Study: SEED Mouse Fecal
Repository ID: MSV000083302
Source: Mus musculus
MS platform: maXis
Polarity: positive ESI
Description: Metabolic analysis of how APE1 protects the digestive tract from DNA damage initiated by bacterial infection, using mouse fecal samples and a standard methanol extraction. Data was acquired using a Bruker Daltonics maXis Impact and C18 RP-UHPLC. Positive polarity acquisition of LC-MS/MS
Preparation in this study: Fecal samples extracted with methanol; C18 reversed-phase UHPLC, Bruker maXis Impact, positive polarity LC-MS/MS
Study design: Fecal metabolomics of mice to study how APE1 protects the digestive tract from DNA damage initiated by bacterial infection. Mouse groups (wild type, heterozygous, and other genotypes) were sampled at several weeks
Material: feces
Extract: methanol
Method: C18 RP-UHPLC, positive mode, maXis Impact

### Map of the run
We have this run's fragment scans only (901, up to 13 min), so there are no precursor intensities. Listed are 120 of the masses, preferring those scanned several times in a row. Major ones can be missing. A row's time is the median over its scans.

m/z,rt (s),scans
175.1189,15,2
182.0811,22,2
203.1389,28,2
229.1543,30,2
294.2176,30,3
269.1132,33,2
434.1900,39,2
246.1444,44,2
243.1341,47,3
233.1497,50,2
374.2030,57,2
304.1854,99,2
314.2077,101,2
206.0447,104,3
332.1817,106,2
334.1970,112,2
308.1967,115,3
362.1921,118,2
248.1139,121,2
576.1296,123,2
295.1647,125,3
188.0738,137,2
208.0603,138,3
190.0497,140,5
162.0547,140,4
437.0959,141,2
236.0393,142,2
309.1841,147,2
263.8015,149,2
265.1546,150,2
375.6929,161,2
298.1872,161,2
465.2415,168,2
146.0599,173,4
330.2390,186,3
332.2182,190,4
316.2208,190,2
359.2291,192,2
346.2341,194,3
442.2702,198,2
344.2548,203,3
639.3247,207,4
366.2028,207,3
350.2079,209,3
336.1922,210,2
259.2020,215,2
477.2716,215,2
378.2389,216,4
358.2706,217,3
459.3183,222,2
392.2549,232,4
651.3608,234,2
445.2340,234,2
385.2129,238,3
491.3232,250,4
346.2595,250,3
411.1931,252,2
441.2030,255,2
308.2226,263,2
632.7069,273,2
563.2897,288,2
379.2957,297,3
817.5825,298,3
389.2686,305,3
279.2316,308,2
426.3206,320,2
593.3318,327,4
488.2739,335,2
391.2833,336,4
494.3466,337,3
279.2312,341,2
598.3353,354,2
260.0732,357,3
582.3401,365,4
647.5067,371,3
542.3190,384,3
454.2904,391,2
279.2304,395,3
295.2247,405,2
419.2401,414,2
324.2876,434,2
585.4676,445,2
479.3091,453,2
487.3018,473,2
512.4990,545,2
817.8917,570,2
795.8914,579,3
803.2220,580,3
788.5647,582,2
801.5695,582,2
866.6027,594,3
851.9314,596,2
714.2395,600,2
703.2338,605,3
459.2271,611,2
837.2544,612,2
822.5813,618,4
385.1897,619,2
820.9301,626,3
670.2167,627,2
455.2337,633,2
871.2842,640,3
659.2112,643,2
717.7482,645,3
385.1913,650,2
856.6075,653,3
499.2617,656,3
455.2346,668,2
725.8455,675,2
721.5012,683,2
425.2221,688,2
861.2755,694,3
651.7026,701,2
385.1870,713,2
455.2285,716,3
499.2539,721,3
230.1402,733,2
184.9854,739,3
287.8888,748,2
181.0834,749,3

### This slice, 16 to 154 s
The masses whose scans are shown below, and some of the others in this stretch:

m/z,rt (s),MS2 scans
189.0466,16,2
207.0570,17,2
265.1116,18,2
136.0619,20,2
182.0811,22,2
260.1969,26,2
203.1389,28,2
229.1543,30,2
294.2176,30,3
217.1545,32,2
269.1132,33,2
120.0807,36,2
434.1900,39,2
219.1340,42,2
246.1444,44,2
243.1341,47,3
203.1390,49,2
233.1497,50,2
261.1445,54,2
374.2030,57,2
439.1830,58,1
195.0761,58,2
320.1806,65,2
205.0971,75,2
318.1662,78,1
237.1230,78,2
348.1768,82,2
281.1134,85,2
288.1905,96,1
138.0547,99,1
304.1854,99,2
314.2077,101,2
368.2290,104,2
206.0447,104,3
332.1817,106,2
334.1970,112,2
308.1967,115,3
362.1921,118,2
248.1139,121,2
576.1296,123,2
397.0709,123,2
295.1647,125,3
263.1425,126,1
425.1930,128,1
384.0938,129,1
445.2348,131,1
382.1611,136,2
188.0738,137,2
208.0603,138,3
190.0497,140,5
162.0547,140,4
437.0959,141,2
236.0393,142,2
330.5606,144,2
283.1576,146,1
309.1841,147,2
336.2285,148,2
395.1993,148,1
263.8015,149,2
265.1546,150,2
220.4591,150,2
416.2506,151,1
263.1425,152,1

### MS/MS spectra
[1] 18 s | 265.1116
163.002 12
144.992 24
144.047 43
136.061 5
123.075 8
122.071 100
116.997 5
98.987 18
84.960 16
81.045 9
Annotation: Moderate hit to Thiamine, Cc1ncc(C[n+]2csc(CCO)c2C)c(=N)[nH]1; C12H17N4OS as [M]+. The formula is firmer than the structure. Class: Organoheterocyclic compounds > Diazines.
Assigned peaks: 81.045 C4H5N2+ | 122.071 C6H8N3+ | 144.047 C6H10NOS+

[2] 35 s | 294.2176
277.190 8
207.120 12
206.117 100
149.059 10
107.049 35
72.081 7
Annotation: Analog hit: a known compound | NCCCCNCCCNC(=O)C=Cc1ccccc1 | [M+H]+ | delta +18.0106 | +H2O. Ion formula C16H28N3O2+. The formula is firmer than the structure.
Assigned peaks: 72.081 C4H10N+ | 149.059 C9H9O2+ | 206.117 C12H16NO2+ (C4H12N2 lost) | 277.190 C16H25N2O2+ (NH3 lost)

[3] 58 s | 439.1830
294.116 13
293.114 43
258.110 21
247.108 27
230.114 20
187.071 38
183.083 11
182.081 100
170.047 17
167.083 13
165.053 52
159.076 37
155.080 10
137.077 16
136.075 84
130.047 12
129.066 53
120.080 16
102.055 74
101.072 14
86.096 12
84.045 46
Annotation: C19H27N4O8+; most likely C19H26N4O8 as [M+H]+. No structure assigned. Confidence 0.96.
Assigned peaks: 84.045 C4H6NO+ | 86.096 C5H12N+ | 101.072 C4H9N2O+ | 102.055 C4H8NO2+ | 120.080 C8H10N+ | 129.066 C5H9N2O2+ | 136.075 C8H10NO+ | 155.080 C7H11N2O2+ | 159.076 C6H11N2O3+ | 165.053 C9H9O3+ | 167.083 C8H11N2O2+ | 182.081 C9H12NO3+ | 187.071 C7H11N2O4+ | 293.114 C14H17N2O5+
Possible structures for C19H26N4O8 [M+H]+ (probability): CC(N)C(=O)NCC(=O)NC(CCC(=O)O)C(=O)NC(Cc1ccc(O)cc1)C(=O)O (in silico): 0.18 | none of these: 0.82

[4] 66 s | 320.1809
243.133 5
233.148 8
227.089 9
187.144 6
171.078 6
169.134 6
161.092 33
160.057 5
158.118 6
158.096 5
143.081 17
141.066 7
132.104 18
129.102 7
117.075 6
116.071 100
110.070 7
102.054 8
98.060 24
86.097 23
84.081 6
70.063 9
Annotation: C13H26N3O6+; most likely C13H25N3O6 as [M+H]+. No structure assigned. Confidence 0.95. Class: Carboxylic acids and derivatives.
Assigned peaks: 70.063 C4H8N+ | 84.081 C5H10N+ | 86.097 C5H12N+ | 98.060 C5H8NO+ | 102.054 C4H8NO2+ | 110.070 C5H8N3+ | 116.071 C5H10NO2+ | 129.102 C6H13N2O+ | 141.066 C6H9N2O2+ | 143.081 C6H11N2O2+ | 158.096 C11H12N+ | 158.118 C8H16NO2+ | 161.092 C6H13N2O3+ | 169.134 C9H17N2O+ | 187.144 C9H19N2O2+ | 227.089 C11H15O5+ | 233.148 C10H21N2O4+ (C3H5NO2 lost) | 243.133 C11H19N2O4+ (C2H7NO2 lost)
Possible structures for C13H25N3O6 [M+H]+ (probability): Ser-Thr-Ile, CCC(C)C(NC(=O)C(NC(=O)C(N)CO)C(C)O)C(=O)O: 0.10 | Ser-Thr-Leu, CC(C)CC(NC(=O)C(NC(=O)C(N)CO)C(C)O)C(=O)O: 0.10 | none of these: 0.80

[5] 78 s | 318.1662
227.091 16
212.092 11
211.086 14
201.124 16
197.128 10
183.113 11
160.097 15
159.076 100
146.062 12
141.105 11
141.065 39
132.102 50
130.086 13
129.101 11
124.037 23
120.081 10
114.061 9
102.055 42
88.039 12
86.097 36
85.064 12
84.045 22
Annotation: C13H24N3O6+; most likely C13H23N3O6 as [M+H]+. No structure assigned. Confidence 0.95. Class: Carboxylic acids and derivatives.
Assigned peaks: 84.045 C4H6NO+ | 85.064 C5H9O+ | 86.097 C5H12N+ | 88.039 C3H6NO2+ | 102.055 C4H8NO2+ | 120.081 C8H10N+ | 124.037 C6H6NO2+ | 129.101 C6H13N2O+ | 130.086 C6H12NO2+ | 132.102 C6H14NO2+ | 141.065 C6H9N2O2+ | 159.076 C6H11N2O3+ | 160.097 C7H14NO3+ | 183.113 C9H15N2O2+ | 197.128 C10H17N2O2+ | 201.124 C9H17N2O3+ | 212.092 C10H14NO4+ | 227.091 C11H15O5+ (C2H9N3O lost)
Possible structures for C13H23N3O6 [M+H]+ (probability): Gly-Glu-Leu, CC(C)CC(NC(=O)C(CCC(=O)O)NC(=O)CN)C(=O)O: 0.11 | Gly-Glu-Ile, CCC(C)C(NC(=O)C(CCC(=O)O)NC(=O)CN)C(=O)O: 0.08 | none of these: 0.81

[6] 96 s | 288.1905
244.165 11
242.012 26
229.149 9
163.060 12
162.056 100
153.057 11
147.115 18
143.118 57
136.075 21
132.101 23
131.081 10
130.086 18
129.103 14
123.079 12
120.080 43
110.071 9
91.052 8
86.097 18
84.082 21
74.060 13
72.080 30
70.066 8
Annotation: C13H26N3O4+; most likely C13H25N3O4 as [M+H]+. No structure assigned. This scan alone may not settle the call. Confidence 0.71.
Assigned peaks: 70.066 C4H8N+ | 72.080 C4H10N+ | 74.060 C3H8NO+ | 84.082 C5H10N+ | 86.097 C5H12N+ | 91.052 C7H7+ | 110.071 C5H8N3+ | 120.080 C8H10N+ | 123.079 C8H11O+ | 129.103 C6H13N2O+ | 130.086 C6H12NO2+ | 131.081 C5H11N2O2+ | 132.101 C6H14NO2+ | 136.075 C8H10NO+ | 143.118 C7H15N2O+ | 147.115 C11H15+ | 244.165 C11H22N3O3+ (C2H4O lost)
Possible structures for C13H25N3O4 [M+H]+ (probability): Ala-Val-Val, CC(N)C(=O)NC(C(=O)NC(C(=O)O)C(C)C)C(C)C: 0.22 | none of these: 0.78

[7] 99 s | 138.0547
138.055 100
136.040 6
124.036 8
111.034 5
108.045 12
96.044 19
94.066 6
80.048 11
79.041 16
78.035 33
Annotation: Tentative: Methyl nicotinate (C7H7NO2, [M+H]+), COC(=O)c1cccnc1, or a close isomer. (Pyridines and derivatives).
Assigned peaks: 78.035 C5H4N+ (C2H4O2 lost) | 80.048 C5H6N+ (C2H2O2 lost) | 94.066 C6H8N+ (CO2 lost) | 96.044 C5H6NO+ (C2H2O lost) | 108.045 C6H6NO+ (CH2O lost) | 138.055 precursor

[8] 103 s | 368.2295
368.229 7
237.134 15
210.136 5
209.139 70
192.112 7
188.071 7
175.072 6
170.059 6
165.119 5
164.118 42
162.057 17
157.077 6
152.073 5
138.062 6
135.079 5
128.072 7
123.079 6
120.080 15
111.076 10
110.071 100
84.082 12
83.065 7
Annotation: C17H30N5O4+; most likely C17H29N5O4 as [M+H]+. No structure assigned. Confidence 0.92.
Assigned peaks: 110.071 C5H8N3+ | 120.080 C8H10N+ | 123.079 C8H11O+ | 135.079 C9H11O+ | 157.077 C10H9N2+ | 164.118 C9H14N3+ | 170.059 C11H8NO+ | 175.072 C6H11N2O4+ | 188.071 C11H10NO2+ | 192.112 C10H14N3O+ | 209.139 C10H17N4O+ | 237.134 C11H17N4O2+ | 368.229 precursor
Possible structures for C17H29N5O4 [M+H]+ (probability): CC(C)CC(NC(=O)C(NC(=O)C(N)Cc1cnc[nH]1)C(C)C)C(=O)O: 0.06 | CCC(C)C(NC(=O)C(NC(=O)C(N)Cc1cnc[nH]1)C(C)C)C(=O)O: 0.05 | none of these: 0.89

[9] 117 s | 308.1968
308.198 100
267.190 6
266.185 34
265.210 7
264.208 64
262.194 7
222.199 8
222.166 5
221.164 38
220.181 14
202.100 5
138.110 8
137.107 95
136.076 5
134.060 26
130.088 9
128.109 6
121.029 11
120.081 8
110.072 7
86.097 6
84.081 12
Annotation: C16H26N3O3+; most likely C16H25N3O3 as [M+H]+. No structure assigned. Confidence 0.76. Class: Carboxylic acids and derivatives. This scan alone may not settle the call.
Assigned peaks: 84.081 C5H10N+ | 86.097 C5H12N+ | 120.081 C8H10N+ | 121.029 C7H5O2+ | 134.060 C8H8NO+ | 136.076 C8H10NO+ | 137.107 C8H13N2+ | 220.181 C13H22N3+ (C3H4O3 lost) | 221.164 C13H21N2O+ (C3H5NO2 lost) | 264.208 C15H26N3O+ (CO2 lost) | 266.185 C14H24N3O2+ (C2H2O lost) | 308.198 precursor

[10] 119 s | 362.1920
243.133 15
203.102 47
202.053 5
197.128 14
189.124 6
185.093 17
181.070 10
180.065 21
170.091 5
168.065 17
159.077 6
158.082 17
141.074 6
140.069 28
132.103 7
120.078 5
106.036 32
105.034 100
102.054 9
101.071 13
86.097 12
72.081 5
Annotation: C15H28N3O7+; most likely C15H27N3O7 as [M+H]+. No structure assigned. This scan alone may not settle the call. Confidence 0.91.
Assigned peaks: 72.081 C4H10N+ | 86.097 C5H12N+ | 101.071 C4H9N2O+ | 102.054 C4H8NO2+ | 105.034 C7H5O+ | 132.103 C6H14NO2+ | 140.069 C7H10NO2+ | 158.082 C7H12NO3+ | 159.077 C6H11N2O3+ | 168.065 C8H10NO3+ | 170.091 C7H12N3O2+ | 180.065 C9H10NO3+ | 185.093 C8H13N2O3+ | 189.124 C8H17N2O3+ | 197.128 C10H17N2O2+ | 203.102 C8H15N2O4+ | 243.133 C11H19N2O4+

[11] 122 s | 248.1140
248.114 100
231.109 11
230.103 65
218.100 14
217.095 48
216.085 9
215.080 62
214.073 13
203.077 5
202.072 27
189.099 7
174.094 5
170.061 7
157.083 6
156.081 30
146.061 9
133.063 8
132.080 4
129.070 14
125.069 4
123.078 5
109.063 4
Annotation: C11H14N5O2+; most likely C11H13N5O2 as [M+H]+. No structure assigned. Confidence 0.83.
Assigned peaks: 109.063 C7H9O+ | 132.080 C9H10N+ | 146.061 C9H8NO+ | 202.072 C9H8N5O+ (C2H6O lost) | 214.073 C10H8N5O+ | 230.103 C11H12N5O+ (H2O lost) | 248.114 precursor
Possible structures for C11H13N5O2 [M+H]+ (probability): CC(CO)c1cn2c3nc[nH]c3c(=O)n(C)c2n1 (in silico): 0.14 | none of these: 0.86

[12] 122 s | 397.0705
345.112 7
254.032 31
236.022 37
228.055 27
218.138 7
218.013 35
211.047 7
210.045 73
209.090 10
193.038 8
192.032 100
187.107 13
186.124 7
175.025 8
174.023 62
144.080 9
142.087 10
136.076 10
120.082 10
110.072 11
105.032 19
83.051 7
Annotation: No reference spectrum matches. Ranked ion formulas (unconfirmed): C16H17N2O8S+ 0.09. Small ions: 83.051 C5H7O+.

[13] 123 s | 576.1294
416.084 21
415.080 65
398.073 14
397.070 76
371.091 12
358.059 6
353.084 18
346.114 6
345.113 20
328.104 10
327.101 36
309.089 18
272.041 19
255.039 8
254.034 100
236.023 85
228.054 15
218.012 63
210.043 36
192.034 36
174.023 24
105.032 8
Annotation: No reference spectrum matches. Ranked ion formulas (unconfirmed): C30H26NO9S+ 0.12.

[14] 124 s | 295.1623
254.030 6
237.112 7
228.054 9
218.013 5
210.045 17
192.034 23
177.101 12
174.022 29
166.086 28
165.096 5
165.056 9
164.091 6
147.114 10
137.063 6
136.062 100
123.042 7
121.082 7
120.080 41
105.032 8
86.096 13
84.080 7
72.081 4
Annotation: [M+H]+ of C15H22N2O4; a weak lead is H-Tyr-Leu-OH, CC(C)CC(NC(=O)C(N)Cc1ccc(O)cc1)C(=O)O or something close to it. Confidence 0.68. Class: Carboxylic acids and derivatives. This scan alone may not settle the call.
Assigned peaks: 72.081 C4H10N+ | 84.080 C5H10N+ | 86.096 C5H12N+ | 105.032 C7H5O+ | 120.080 C8H10N+ | 136.062 C4H10NO4+ | 147.114 C6H15N2O2+ | 164.091 C6H14NO4+ | 165.056 C9H9O3+ | 166.086 C9H12NO2+ | 177.101 C10H13N2O+ | 237.112 C13H17O4+ (C2H6N2 lost)
Possible structures for C15H22N2O4 [M+H]+ (probability): H-Tyr-Leu-OH, CC(C)CC(NC(=O)C(N)Cc1ccc(O)cc1)C(=O)O: 0.08 | H-Tyr-Ile-OH, CCC(C)C(NC(=O)C(N)Cc1ccc(O)cc1)C(=O)O: 0.05 | H-Leu-Tyr-OH, CC(C)CC(N)C(=O)NC(Cc1ccc(O)cc1)C(=O)O: 0.03 | none of these: 0.84

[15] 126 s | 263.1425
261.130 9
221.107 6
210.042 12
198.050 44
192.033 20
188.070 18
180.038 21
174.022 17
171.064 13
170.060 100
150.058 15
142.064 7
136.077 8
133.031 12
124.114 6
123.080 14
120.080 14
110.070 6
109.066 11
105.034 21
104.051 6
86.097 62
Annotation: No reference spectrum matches. No confident formula. Small ions: 86.097 C5H12N+. Often a marker: 86.097 (leucine or isoleucine immonium); isomers are possible.

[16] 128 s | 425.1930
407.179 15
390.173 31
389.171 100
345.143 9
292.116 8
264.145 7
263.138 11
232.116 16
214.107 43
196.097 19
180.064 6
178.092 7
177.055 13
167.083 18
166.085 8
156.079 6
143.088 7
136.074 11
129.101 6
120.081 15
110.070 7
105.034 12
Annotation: C20H29N2O8+; most likely C20H28N2O8 as [M+H]+. No structure assigned. Confidence 0.92. Class: Carboxylic acids and derivatives.
Assigned peaks: 105.034 C7H5O+ | 120.081 C8H10N+ | 129.101 C6H13N2O+ | 136.074 C8H10NO+ | 156.079 C11H10N+ | 166.085 C9H12NO2+ | 167.083 C8H11N2O2+ | 177.055 C10H9O3+ | 180.064 C9H10NO3+ | 196.097 C10H14NO3+ | 214.107 C10H16NO4+ | 232.116 C10H18NO5+ | 263.138 C14H19N2O3+ | 264.145 C11H22NO6+ | 292.116 C15H18NO5+ | 345.143 C18H21N2O5+ | 389.171 C20H25N2O6+ (2 H2O lost) | 407.179 C20H27N2O7+ (H2O lost)
Possible structures for C20H28N2O8 [M+H]+ (probability): O=C(O)C(Cc1ccccc1)NC(=O)C1CCCN1CC(=O)C(O)C(O)C(O)CO (in silico): 0.18 | O=C(O)C(Cc1ccccc1)NC(=O)C1CCCN1CC1(O)OC(CO)C(O)C1O (in silico): 0.06 | none of these: 0.76

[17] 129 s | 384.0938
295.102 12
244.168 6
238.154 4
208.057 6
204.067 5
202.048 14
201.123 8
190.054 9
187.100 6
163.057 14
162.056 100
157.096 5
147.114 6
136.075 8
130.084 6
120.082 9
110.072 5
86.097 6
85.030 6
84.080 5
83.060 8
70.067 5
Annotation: C16H18NO10+; most likely C16H17NO10 as [M+H]+. No structure assigned. Confidence 0.84.
Assigned peaks: 70.067 C4H8N+ | 84.080 C5H10N+ | 85.030 C4H5O2+ | 86.097 C5H12N+ | 120.082 C8H10N+ | 130.084 C6H12NO2+ | 136.075 C8H10NO+ | 162.056 C9H8NO2+ | 202.048 C11H8NO3+ | 204.067 C11H10NO3+

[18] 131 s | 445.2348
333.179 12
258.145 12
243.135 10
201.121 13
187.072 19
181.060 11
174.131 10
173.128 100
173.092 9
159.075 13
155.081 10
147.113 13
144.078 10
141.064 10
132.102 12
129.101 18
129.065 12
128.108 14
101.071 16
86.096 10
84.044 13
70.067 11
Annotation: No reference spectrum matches. No confident formula. Small ions: 101.071 C4H9N2O+, 86.096 C5H12N+.

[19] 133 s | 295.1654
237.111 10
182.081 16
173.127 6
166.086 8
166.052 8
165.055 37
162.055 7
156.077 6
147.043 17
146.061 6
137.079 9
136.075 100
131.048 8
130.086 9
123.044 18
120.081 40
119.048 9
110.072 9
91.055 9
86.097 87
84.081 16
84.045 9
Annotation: [M+H]+ of C15H22N2O4; a weak lead is H-Leu-Tyr-OH, CC(C)CC(N)C(=O)NC(Cc1ccc(O)cc1)C(=O)O or something close to it. Confidence 0.55.
Assigned peaks: 84.045 C4H6NO+ | 84.081 C5H10N+ | 86.097 C5H12N+ | 91.055 C7H7+ | 119.048 C8H7O+ | 120.081 C8H10N+ | 123.044 C7H7O2+ | 130.086 C6H12NO2+ | 131.048 C9H7O+ | 136.075 C8H10NO+ | 146.061 C9H8NO+ | 147.043 C9H7O2+ | 162.055 C9H8NO2+ | 165.055 C9H9O3+ | 166.086 C9H12NO2+ | 173.127 C8H17N2O2+ | 182.081 C9H12NO3+ | 237.111 C13H17O4+ (C2H6N2 lost)

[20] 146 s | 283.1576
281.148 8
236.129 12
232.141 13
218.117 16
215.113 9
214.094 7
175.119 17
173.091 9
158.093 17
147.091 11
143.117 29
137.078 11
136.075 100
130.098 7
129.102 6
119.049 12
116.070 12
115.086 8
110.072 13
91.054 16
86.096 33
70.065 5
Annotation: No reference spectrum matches. No confident formula. Small ions: 116.070 C5H10NO2+, 115.086 C5H11N2O+, 86.096 C5H12N+, 70.065 C4H8N+. Often a marker: 86.096 (leucine or isoleucine immonium); isomers are possible.

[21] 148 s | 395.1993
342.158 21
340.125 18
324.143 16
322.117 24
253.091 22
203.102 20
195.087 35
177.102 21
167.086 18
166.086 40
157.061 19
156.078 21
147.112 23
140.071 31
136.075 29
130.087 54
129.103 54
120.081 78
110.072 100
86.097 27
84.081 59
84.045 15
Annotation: Ion formula probably C16H31N2O9+. This ion alone may not settle the call. Confidence 0.60.
Assigned peaks: 84.045 C4H6NO+ | 84.081 C5H10N+ | 86.097 C5H12N+ | 120.081 C8H10N+ | 129.103 C6H13N2O+ | 130.087 C6H12NO2+ | 136.075 C8H10NO+ | 140.071 C7H10NO2+ | 147.112 C6H15N2O2+ | 157.061 C6H9N2O3+ | 166.086 C9H12NO2+ | 177.102 C10H13N2O+ | 195.087 C7H15O6+ | 203.102 C8H15N2O4+ | 253.091 C9H17O8+ | 324.143 C16H22NO6+

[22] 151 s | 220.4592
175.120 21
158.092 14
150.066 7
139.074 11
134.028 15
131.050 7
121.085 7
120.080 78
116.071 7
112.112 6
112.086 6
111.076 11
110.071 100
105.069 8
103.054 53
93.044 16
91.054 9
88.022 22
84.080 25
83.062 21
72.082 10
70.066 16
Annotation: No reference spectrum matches. No confident formula.

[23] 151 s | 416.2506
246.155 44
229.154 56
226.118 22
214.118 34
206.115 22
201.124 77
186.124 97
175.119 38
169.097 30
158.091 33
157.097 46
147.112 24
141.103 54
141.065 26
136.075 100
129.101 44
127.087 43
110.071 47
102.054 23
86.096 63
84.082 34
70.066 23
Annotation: Ion formula probably C18H34N5O6+. This spectrum alone may not be enough to confirm it. Confidence 0.56.
Assigned peaks: 70.066 C4H8N+ | 84.082 C5H10N+ | 86.096 C5H12N+ | 102.054 C4H8NO2+ | 110.071 C5H8N3+ | 127.087 C6H11N2O+ | 129.101 C6H13N2O+ | 136.075 C8H10NO+ | 141.065 C6H9N2O2+ | 141.103 C7H13N2O+ | 147.112 C6H15N2O2+ | 157.097 C7H13N2O2+ | 158.091 C6H12N3O2+ | 169.097 C8H13N2O2+ | 175.119 C6H15N4O2+ | 186.124 C8H16N3O2+ | 201.124 C9H17N2O3+ | 214.118 C9H16N3O3+ | 226.118 C10H16N3O3+ | 229.154 C11H21N2O3+ | 246.155 C9H20N5O3+

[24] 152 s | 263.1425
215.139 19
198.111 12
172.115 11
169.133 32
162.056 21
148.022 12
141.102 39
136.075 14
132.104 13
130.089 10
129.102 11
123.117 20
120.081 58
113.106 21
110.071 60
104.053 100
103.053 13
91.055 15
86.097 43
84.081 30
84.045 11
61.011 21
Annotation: C11H23N2O3S+; most likely C11H22N2O3S as [M+H]+. No structure assigned. Confidence 0.99. Class: Carboxylic acids and derivatives.
Assigned peaks: 61.011 C2H5S+ | 84.045 C4H6NO+ | 84.081 C5H10N+ | 86.097 C5H12N+ | 91.055 C7H7+ | 103.053 C8H7+ | 104.053 C4H10NS+ | 113.106 C6H13N2+ | 120.081 C8H10N+ | 123.117 C9H15+ | 129.102 C6H13N2O+ | 136.075 C8H10NO+ | 141.102 C7H13N2O+ | 162.056 C6H12NO2S+ | 169.133 C9H17N2O+ (C2H6O2S lost) | 172.115 C9H18NS+ (C2H5NO3 lost) | 198.111 C10H16NO3+ | 215.139 C10H19N2O3+ (CH4S lost)
Possible structures for C11H22N2O3S [M+H]+ (probability): methionylisoleucine, CCC(C)C(NC(=O)C(N)CCSC)C(=O)O: 0.36 | Met-Leu, CSCCC(N)C(=O)NC(CC(C)C)C(=O)O: 0.05 | none of these: 0.59

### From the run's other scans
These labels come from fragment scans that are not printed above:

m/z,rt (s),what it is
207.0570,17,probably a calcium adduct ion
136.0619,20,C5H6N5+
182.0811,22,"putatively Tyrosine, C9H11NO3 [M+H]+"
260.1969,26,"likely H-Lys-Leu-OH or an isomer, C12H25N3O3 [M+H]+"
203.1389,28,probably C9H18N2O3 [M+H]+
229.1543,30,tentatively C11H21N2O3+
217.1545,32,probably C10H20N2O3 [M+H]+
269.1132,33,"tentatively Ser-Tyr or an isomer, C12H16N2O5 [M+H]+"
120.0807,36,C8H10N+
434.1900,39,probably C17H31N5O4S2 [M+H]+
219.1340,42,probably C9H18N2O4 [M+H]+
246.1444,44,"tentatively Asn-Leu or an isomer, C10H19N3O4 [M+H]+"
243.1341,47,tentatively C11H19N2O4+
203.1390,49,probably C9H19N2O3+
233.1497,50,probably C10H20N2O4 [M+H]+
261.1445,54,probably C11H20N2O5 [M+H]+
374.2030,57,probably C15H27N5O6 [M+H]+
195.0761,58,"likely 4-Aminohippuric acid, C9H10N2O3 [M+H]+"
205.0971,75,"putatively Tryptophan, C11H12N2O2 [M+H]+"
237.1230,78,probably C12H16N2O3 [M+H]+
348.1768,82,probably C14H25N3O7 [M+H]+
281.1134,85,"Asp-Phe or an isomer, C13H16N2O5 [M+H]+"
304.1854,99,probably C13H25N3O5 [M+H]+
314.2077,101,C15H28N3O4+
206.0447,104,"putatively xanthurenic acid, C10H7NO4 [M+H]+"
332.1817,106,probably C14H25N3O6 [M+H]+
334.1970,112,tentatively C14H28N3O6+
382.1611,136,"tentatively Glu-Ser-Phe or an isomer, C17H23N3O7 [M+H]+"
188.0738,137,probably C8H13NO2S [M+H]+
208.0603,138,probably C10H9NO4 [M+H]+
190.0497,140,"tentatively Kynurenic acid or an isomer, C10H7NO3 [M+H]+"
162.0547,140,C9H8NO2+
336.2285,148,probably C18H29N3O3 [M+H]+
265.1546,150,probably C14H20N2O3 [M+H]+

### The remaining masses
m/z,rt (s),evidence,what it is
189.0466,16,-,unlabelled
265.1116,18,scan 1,"tentatively Thiamine or an isomer, C12H17N4OS [M]+"
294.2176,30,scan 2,C16H28N3O2+
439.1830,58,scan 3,probably C19H26N4O8 [M+H]+
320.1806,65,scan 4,probably C13H25N3O6 [M+H]+
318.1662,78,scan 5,probably C13H23N3O6 [M+H]+
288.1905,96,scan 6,probably C13H25N3O4 [M+H]+
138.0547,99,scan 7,"tentatively Methyl nicotinate or an isomer, C7H7NO2 [M+H]+"
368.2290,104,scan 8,probably C17H29N5O4 [M+H]+
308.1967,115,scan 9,probably C16H25N3O3 [M+H]+
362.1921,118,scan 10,probably C15H27N3O7 [M+H]+
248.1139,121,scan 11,probably C11H13N5O2 [M+H]+
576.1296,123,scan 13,unlabelled
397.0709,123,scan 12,unlabelled
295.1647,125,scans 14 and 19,"tentatively H-Tyr-Leu-OH or an isomer, C15H22N2O4 [M+H]+"
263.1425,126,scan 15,unlabelled
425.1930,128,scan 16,probably C20H28N2O8 [M+H]+
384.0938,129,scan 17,probably C16H17NO10 [M+H]+
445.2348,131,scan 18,unlabelled
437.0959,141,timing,probably [2M+Na]+ of the molecule that gives 208.0603 (C10H9NO4)
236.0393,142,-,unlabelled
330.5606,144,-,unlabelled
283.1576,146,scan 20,unlabelled
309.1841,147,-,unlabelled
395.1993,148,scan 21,tentatively C16H31N2O9+
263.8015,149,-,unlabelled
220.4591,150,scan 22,unlabelled
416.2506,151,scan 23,tentatively C18H34N5O6+
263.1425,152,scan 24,probably C11H22N2O3S [M+H]+

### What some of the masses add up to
- At 138 s, 2 masses probably come from one molecule, C10H9NO4: 208.0603 [M+H]+ and 437.0959 [2M+Na]+.